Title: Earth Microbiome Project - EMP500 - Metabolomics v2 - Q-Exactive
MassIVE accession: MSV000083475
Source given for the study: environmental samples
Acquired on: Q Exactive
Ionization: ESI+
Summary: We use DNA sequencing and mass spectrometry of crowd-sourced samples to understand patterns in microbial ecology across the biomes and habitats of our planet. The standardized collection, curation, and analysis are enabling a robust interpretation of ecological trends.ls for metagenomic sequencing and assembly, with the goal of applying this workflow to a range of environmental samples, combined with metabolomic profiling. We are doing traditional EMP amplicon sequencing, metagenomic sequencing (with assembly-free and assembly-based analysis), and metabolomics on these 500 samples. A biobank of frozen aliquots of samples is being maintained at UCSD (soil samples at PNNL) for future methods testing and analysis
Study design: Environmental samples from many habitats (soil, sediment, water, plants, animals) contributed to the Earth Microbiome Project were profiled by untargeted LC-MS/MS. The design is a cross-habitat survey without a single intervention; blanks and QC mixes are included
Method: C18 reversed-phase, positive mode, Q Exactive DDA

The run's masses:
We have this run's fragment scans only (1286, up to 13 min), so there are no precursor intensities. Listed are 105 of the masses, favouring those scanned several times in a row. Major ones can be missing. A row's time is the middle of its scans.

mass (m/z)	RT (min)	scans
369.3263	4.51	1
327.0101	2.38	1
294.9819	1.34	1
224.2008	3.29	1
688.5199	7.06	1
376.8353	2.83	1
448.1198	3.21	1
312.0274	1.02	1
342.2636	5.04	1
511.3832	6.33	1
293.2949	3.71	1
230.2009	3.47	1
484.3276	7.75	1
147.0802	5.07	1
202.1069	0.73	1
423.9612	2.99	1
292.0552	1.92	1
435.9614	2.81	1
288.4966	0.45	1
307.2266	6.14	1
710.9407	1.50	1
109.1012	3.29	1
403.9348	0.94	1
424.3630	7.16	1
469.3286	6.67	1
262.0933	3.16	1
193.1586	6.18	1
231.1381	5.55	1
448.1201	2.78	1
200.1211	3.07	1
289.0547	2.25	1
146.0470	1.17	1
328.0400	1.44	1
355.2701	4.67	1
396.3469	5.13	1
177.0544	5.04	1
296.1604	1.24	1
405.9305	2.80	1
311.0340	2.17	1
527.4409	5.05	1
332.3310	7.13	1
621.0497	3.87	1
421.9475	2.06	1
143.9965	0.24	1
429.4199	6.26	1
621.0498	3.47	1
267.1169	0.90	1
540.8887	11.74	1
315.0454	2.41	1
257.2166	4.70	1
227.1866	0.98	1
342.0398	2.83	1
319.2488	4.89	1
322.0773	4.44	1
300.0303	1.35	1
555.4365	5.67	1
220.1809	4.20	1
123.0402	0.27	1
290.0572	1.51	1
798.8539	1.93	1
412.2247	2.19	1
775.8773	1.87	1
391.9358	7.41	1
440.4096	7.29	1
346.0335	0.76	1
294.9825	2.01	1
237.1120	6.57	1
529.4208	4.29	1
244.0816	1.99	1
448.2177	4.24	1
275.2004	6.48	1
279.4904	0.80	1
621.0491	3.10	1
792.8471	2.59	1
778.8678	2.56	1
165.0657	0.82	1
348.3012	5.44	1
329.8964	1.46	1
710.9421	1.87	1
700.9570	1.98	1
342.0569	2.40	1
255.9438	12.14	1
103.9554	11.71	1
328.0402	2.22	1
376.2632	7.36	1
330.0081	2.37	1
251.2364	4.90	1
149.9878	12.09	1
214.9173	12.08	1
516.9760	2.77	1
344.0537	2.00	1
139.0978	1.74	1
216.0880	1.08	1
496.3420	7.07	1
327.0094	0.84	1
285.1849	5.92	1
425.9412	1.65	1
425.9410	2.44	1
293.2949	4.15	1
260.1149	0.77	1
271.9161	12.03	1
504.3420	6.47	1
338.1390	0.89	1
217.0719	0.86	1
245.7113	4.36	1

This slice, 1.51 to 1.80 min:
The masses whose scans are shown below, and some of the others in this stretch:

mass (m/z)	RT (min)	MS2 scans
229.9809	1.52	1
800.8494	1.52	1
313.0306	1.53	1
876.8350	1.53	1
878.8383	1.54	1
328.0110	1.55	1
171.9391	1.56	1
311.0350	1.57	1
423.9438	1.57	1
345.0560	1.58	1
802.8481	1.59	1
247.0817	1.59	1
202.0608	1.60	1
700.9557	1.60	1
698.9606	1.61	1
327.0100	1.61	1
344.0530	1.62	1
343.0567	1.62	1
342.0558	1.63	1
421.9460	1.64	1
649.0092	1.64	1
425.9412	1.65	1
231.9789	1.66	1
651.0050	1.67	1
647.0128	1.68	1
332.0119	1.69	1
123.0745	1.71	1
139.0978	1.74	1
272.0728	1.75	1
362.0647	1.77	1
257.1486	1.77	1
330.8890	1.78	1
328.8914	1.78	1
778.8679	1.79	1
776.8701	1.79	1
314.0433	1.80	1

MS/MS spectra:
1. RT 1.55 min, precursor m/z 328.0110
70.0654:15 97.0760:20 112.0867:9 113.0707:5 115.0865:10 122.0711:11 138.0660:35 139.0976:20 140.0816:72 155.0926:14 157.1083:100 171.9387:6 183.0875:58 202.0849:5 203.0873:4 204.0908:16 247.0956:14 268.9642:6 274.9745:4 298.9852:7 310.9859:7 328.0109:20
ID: By mass alone: 122.0711 C6H8N3+, 115.0865 C5H11N2O+, 112.0867 C5H10N3+, 97.0760 C5H9N2+, 70.0654 C4H8N+.

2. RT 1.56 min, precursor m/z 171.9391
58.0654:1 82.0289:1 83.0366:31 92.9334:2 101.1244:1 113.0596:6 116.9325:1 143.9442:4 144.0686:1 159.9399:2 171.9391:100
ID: Best ion formula, uncertain: C5H3BrNO+. Possibly formed in the source.

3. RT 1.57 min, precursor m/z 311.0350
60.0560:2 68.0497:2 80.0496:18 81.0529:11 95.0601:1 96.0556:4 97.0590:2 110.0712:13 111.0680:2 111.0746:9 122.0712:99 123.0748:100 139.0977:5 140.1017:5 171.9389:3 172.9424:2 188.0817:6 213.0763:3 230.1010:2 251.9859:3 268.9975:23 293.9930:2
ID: By mass alone: 110.0712 C5H8N3+, 80.0496 C5H6N+.

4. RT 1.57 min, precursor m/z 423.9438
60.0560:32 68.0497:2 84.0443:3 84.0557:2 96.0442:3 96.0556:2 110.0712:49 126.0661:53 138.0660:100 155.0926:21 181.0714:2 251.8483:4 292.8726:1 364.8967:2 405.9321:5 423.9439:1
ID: By mass alone: 155.0926 C6H11N4O+, 138.0660 C6H8N3O+, 126.0661 C5H8N3O+, 110.0712 C5H8N3+.

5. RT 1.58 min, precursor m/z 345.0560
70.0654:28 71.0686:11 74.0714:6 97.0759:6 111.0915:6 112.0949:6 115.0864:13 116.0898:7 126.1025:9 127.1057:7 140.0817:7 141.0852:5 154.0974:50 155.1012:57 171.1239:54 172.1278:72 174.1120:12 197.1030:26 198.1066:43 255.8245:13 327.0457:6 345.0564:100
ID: By mass alone: 140.0817 C6H10N3O+, 126.1025 C6H12N3+, 115.0864 C5H11N2O+, 111.0915 C6H11N2+, 97.0759 C5H9N2+, 74.0714 C2H8N3+, 70.0654 C4H8N+.

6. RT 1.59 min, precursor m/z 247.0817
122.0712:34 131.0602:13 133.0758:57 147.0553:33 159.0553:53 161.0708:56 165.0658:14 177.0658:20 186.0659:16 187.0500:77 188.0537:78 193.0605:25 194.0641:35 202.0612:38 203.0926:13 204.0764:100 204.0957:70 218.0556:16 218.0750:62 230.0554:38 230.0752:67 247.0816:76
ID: Ion C11H11N4O3+, likely [M+H]+ of C11H10N4O3; structure open. Estimated probability 0.95.
Possible structures for C11H10N4O3 [M+H]+ (probability): Cc1ccccc1NN=C1C(=O)NC(=O)N=C1O 10% | OC1=NC(=C2CCN=C(O)c3[nH]ccc32)C(O)=N1 8% | other 82%
Annotated peaks: 122.0712 C6H8N3+ (loss of C5H3NO3) | 131.0602 C8H7N2+ (loss of C3H4N2O3) | 133.0758 C8H9N2+ (loss of C3H2N2O3) | 147.0553 C8H7N2O+ (loss of C3H4N2O2) | 159.0553 C9H7N2O+ (loss of C2H4N2O2) | 161.0708 C9H9N2O+ (loss of C2H2N2O2) | 165.0658 C8H9N2O2+ (loss of C3H2N2O) | 177.0658 C9H9N2O2+ (loss of C2H2N2O) | 186.0659 C10H8N3O+ (loss of CH3NO2) | 187.0500 C10H7N2O2+ (loss of CH4N2O) | 193.0605 C9H9N2O3+ (loss of C2H2N2) | 202.0612 C10H8N3O2+ (loss of CH3NO) | 203.0926 C10H11N4O+ (loss of CO2) | 204.0764 C10H10N3O2+ (loss of HNCO) | 218.0556 C10H8N3O3+ (loss of CH3N) | 230.0554 C11H8N3O3+ (loss of NH3) | 247.0816 C11H11N4O3+ (precursor)

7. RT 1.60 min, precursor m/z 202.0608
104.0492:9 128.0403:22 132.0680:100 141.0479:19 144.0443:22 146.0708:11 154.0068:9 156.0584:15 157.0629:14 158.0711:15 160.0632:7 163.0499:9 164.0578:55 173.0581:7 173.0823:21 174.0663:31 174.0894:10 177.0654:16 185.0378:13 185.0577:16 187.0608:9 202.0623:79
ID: Ion C10H8N3O2+, likely [M+H]+ of C10H7N3O2; structure open. Estimated probability 0.81.
Annotated peaks: 104.0492 C7H6N+ (loss of C3H2N2O2) | 132.0680 C8H8N2+• | 144.0443 C9H6NO+ (loss of CH2N2O) | 146.0708 C8H8N3+ (loss of C2O2) | 157.0629 C9H7N3+• | 158.0711 C9H8N3+ (loss of CO2) | 163.0499 C8H7N2O2+ (loss of C2HN) | 174.0663 C9H8N3O+ (loss of CO) | 185.0577 C10H7N3O+• | 202.0623 C10H8N3O2+ (precursor)

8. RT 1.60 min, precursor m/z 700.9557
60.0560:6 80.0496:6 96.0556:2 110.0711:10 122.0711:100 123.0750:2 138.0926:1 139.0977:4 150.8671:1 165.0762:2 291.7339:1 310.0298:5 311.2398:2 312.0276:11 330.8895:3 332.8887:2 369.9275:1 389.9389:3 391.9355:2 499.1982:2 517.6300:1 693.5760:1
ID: By mass alone: 122.0711 C6H8N3+, 110.0711 C5H8N3+, 80.0496 C5H6N+.

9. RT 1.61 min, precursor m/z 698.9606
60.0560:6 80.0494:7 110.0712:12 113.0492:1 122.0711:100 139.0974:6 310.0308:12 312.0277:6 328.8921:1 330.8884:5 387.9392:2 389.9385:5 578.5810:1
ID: By mass alone: 139.0974 C6H11N4+, 122.0711 C6H8N3+, 110.0712 C5H8N3+, 80.0494 C5H6N+.

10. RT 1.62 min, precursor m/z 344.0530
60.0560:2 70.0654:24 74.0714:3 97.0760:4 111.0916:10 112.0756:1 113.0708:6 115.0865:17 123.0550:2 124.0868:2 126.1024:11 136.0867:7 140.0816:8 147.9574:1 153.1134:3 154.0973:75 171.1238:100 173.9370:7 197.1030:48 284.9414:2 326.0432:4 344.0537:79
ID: Best ion formula, uncertain: C12H17BrN5O2+. The selected precursor is its M+2 isotope peak. Estimated probability 0.62.

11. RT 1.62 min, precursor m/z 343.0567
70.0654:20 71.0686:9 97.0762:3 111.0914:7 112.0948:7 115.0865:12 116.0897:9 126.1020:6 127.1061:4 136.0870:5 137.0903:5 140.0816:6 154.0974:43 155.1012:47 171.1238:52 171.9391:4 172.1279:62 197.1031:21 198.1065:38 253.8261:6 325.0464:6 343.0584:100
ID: By mass alone: 140.0816 C6H10N3O+, 136.0870 C7H10N3+, 126.1020 C6H12N3+, 115.0865 C5H11N2O+, 111.0914 C6H11N2+, 97.0762 C5H9N2+, 70.0654 C4H8N+.

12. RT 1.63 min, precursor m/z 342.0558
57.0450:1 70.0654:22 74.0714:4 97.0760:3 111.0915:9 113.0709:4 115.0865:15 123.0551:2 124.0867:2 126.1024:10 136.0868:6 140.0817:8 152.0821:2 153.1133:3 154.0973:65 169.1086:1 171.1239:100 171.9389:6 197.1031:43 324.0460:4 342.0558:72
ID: Ion C12H17BrN5O2+, likely [M+H]+ of C12H16BrN5O2; structure open. Estimated probability 0.81.
Possible structures for C12H16BrN5O2 [M+H]+ (probability): CN1C(=N)NC(=O)C1CCCNC(=O)c1cc(Br)c[nH]1 (in silico) 16% | other 84%
Annotated peaks: 70.0654 C4H8N+ | 111.0915 C6H11N2+ | 113.0709 C5H9N2O+ | 115.0865 C5H11N2O+ | 126.1024 C6H12N3+ | 136.0868 C7H10N3+ | 140.0817 C6H10N3O+ | 154.0973 C7H12N3O+ (loss of C5H5BrN2O) | 171.1239 C7H15N4O+ (loss of C5H2BrNO) | 171.9389 C5H3BrNO+ (loss of C7H14N4O) | 197.1031 C8H13N4O2+ (loss of C4H4BrN) | 342.0558 C12H17BrN5O2+ (precursor)

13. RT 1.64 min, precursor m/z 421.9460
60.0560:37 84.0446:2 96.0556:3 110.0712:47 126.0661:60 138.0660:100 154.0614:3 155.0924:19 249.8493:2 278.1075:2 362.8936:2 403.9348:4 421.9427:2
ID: By mass alone: 155.0924 C6H11N4O+, 138.0660 C6H8N3O+, 126.0661 C5H8N3O+, 110.0712 C5H8N3+.

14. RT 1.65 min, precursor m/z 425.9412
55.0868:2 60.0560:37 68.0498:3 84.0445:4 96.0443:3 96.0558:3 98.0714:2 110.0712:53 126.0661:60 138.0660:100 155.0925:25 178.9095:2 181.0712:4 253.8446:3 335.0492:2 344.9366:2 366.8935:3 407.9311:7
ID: By mass alone: 155.0925 C6H11N4O+, 138.0660 C6H8N3O+, 126.0661 C5H8N3O+, 110.0712 C5H8N3+.

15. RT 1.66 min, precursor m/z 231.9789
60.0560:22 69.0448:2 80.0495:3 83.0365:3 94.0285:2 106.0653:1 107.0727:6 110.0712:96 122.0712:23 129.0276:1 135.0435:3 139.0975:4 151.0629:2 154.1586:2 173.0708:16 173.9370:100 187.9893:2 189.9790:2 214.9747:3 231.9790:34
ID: Not annotated.

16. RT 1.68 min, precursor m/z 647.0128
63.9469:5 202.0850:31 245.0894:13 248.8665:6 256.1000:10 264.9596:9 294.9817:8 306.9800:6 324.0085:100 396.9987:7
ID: Ion formula C22H21Br2N10O4+; adduct and structure open. Estimated probability 0.98.
Annotated peaks: 202.0850 C10H10N4O+• | 245.0894 C9H9N8O+ | 264.9596 C10H6BrN2O2+ | 294.9817 C10H8BrN4O2+ | 324.0085 C11H11BrN5O2+

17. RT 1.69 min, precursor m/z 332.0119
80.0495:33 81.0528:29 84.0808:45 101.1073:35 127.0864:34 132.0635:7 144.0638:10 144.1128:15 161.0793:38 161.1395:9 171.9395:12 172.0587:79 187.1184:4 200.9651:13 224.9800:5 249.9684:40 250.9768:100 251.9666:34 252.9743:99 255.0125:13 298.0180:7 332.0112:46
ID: Ion C11H12BrN5NaO+, likely [M+Na]+ of C11H12BrN5O; structure open. This ion alone may not settle the call. Estimated probability 0.83.
Annotated peaks: 80.0495 C5H6N+ | 84.0808 C5H10N+ | 127.0864 C6H11N2O+ | 161.0793 C6H10N4Na+ (loss of C5H2BrNO) | 171.9395 C5H3BrNO+ (loss of C6H9N4Na) | 172.0587 C6H7N5Na+ (loss of C5H5BrO) | 200.9651 C6H6BrN2O+ (loss of C5H6N3Na) | 250.9768 C6H7BrN5Na+• | 255.0125 C10H12BrN2O+ (loss of CN3Na) | 332.0112 C11H12BrN5NaO+ (precursor)

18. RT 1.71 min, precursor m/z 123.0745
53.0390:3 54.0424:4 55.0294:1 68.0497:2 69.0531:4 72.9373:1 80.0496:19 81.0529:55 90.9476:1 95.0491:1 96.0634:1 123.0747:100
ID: Best ion formula, uncertain: C6H8N3+. The selected precursor is its M+1 isotope peak.

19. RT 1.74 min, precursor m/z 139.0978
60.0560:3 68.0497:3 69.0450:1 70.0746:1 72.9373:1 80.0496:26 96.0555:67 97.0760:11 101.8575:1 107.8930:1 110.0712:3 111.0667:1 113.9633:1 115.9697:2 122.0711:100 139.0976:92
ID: Ion C6H11N4+, likely [M+H]+ of C6H10N4; structure open. Estimated probability 0.85.
Annotated peaks: 80.0496 C5H6N+ (loss of CH5N3) | 96.0555 C4H6N3+ (loss of C2H5N) | 97.0760 C5H9N2+ (loss of CH2N2) | 122.0711 C6H8N3+ (loss of NH3) | 139.0976 C6H11N4+ (precursor)

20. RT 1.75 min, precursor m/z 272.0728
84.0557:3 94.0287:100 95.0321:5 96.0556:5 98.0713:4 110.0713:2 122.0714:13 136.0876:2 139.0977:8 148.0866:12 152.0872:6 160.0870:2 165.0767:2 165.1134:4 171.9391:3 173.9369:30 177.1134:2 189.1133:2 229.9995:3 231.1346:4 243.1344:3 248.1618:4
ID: By mass alone: 94.0287 C5H4NO+.

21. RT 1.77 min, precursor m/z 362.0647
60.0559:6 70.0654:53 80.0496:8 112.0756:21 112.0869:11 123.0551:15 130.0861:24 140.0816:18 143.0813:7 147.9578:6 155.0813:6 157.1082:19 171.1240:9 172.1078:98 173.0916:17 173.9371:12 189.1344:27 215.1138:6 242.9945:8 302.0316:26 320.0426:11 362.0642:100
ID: Formula candidates: C12H16N3O8S+, score 0.73. If right, neutral C12H15N3O8S, [M+H]+. Assuming C12H16N3O8S+: fragment formulas: 320.0426 C11H14NO8S+, 302.0316 C11H12NO7S+, 173.0916 C7H13N2O3+, 155.0813 C7H11N2O2+, 143.0813 C6H11N2O2+, 140.0816 C6H10N3O+, 130.0861 C6H12NO2+, 123.0551 C6H7N2O+, 112.0869 C5H10N3+, 112.0756 C6H10NO+, 80.0496 C5H6N+, 70.0654 C4H8N+.

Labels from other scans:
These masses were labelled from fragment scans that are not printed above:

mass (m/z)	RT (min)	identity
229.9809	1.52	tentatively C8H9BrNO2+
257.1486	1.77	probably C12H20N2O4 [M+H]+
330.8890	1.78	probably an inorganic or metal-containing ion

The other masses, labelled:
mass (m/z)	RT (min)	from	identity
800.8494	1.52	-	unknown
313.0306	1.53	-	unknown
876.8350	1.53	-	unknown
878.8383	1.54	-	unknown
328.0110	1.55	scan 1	unknown
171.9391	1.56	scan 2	tentatively C5H3BrNO+
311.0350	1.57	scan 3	unknown
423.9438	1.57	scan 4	unknown
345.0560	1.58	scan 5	unknown
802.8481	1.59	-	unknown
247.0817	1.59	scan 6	probably C11H10N4O3 [M+H]+
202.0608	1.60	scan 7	probably C10H7N3O2 [M+H]+
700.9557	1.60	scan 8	unknown
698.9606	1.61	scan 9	unknown
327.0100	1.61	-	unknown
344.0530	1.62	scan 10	perhaps an isotope peak of C12H17BrN5O2+
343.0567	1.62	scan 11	unknown
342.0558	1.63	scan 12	probably C12H16BrN5O2 [M+H]+
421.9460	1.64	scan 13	unknown
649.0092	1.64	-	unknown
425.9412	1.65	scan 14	unknown
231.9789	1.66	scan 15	unknown
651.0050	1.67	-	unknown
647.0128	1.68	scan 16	C22H21Br2N10O4+
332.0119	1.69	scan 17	probably C11H12BrN5O [M+Na]+
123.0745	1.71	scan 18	perhaps an isotope peak of C6H8N3+
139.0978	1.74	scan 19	probably C6H10N4 [M+H]+
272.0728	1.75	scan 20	unknown
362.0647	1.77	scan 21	unknown
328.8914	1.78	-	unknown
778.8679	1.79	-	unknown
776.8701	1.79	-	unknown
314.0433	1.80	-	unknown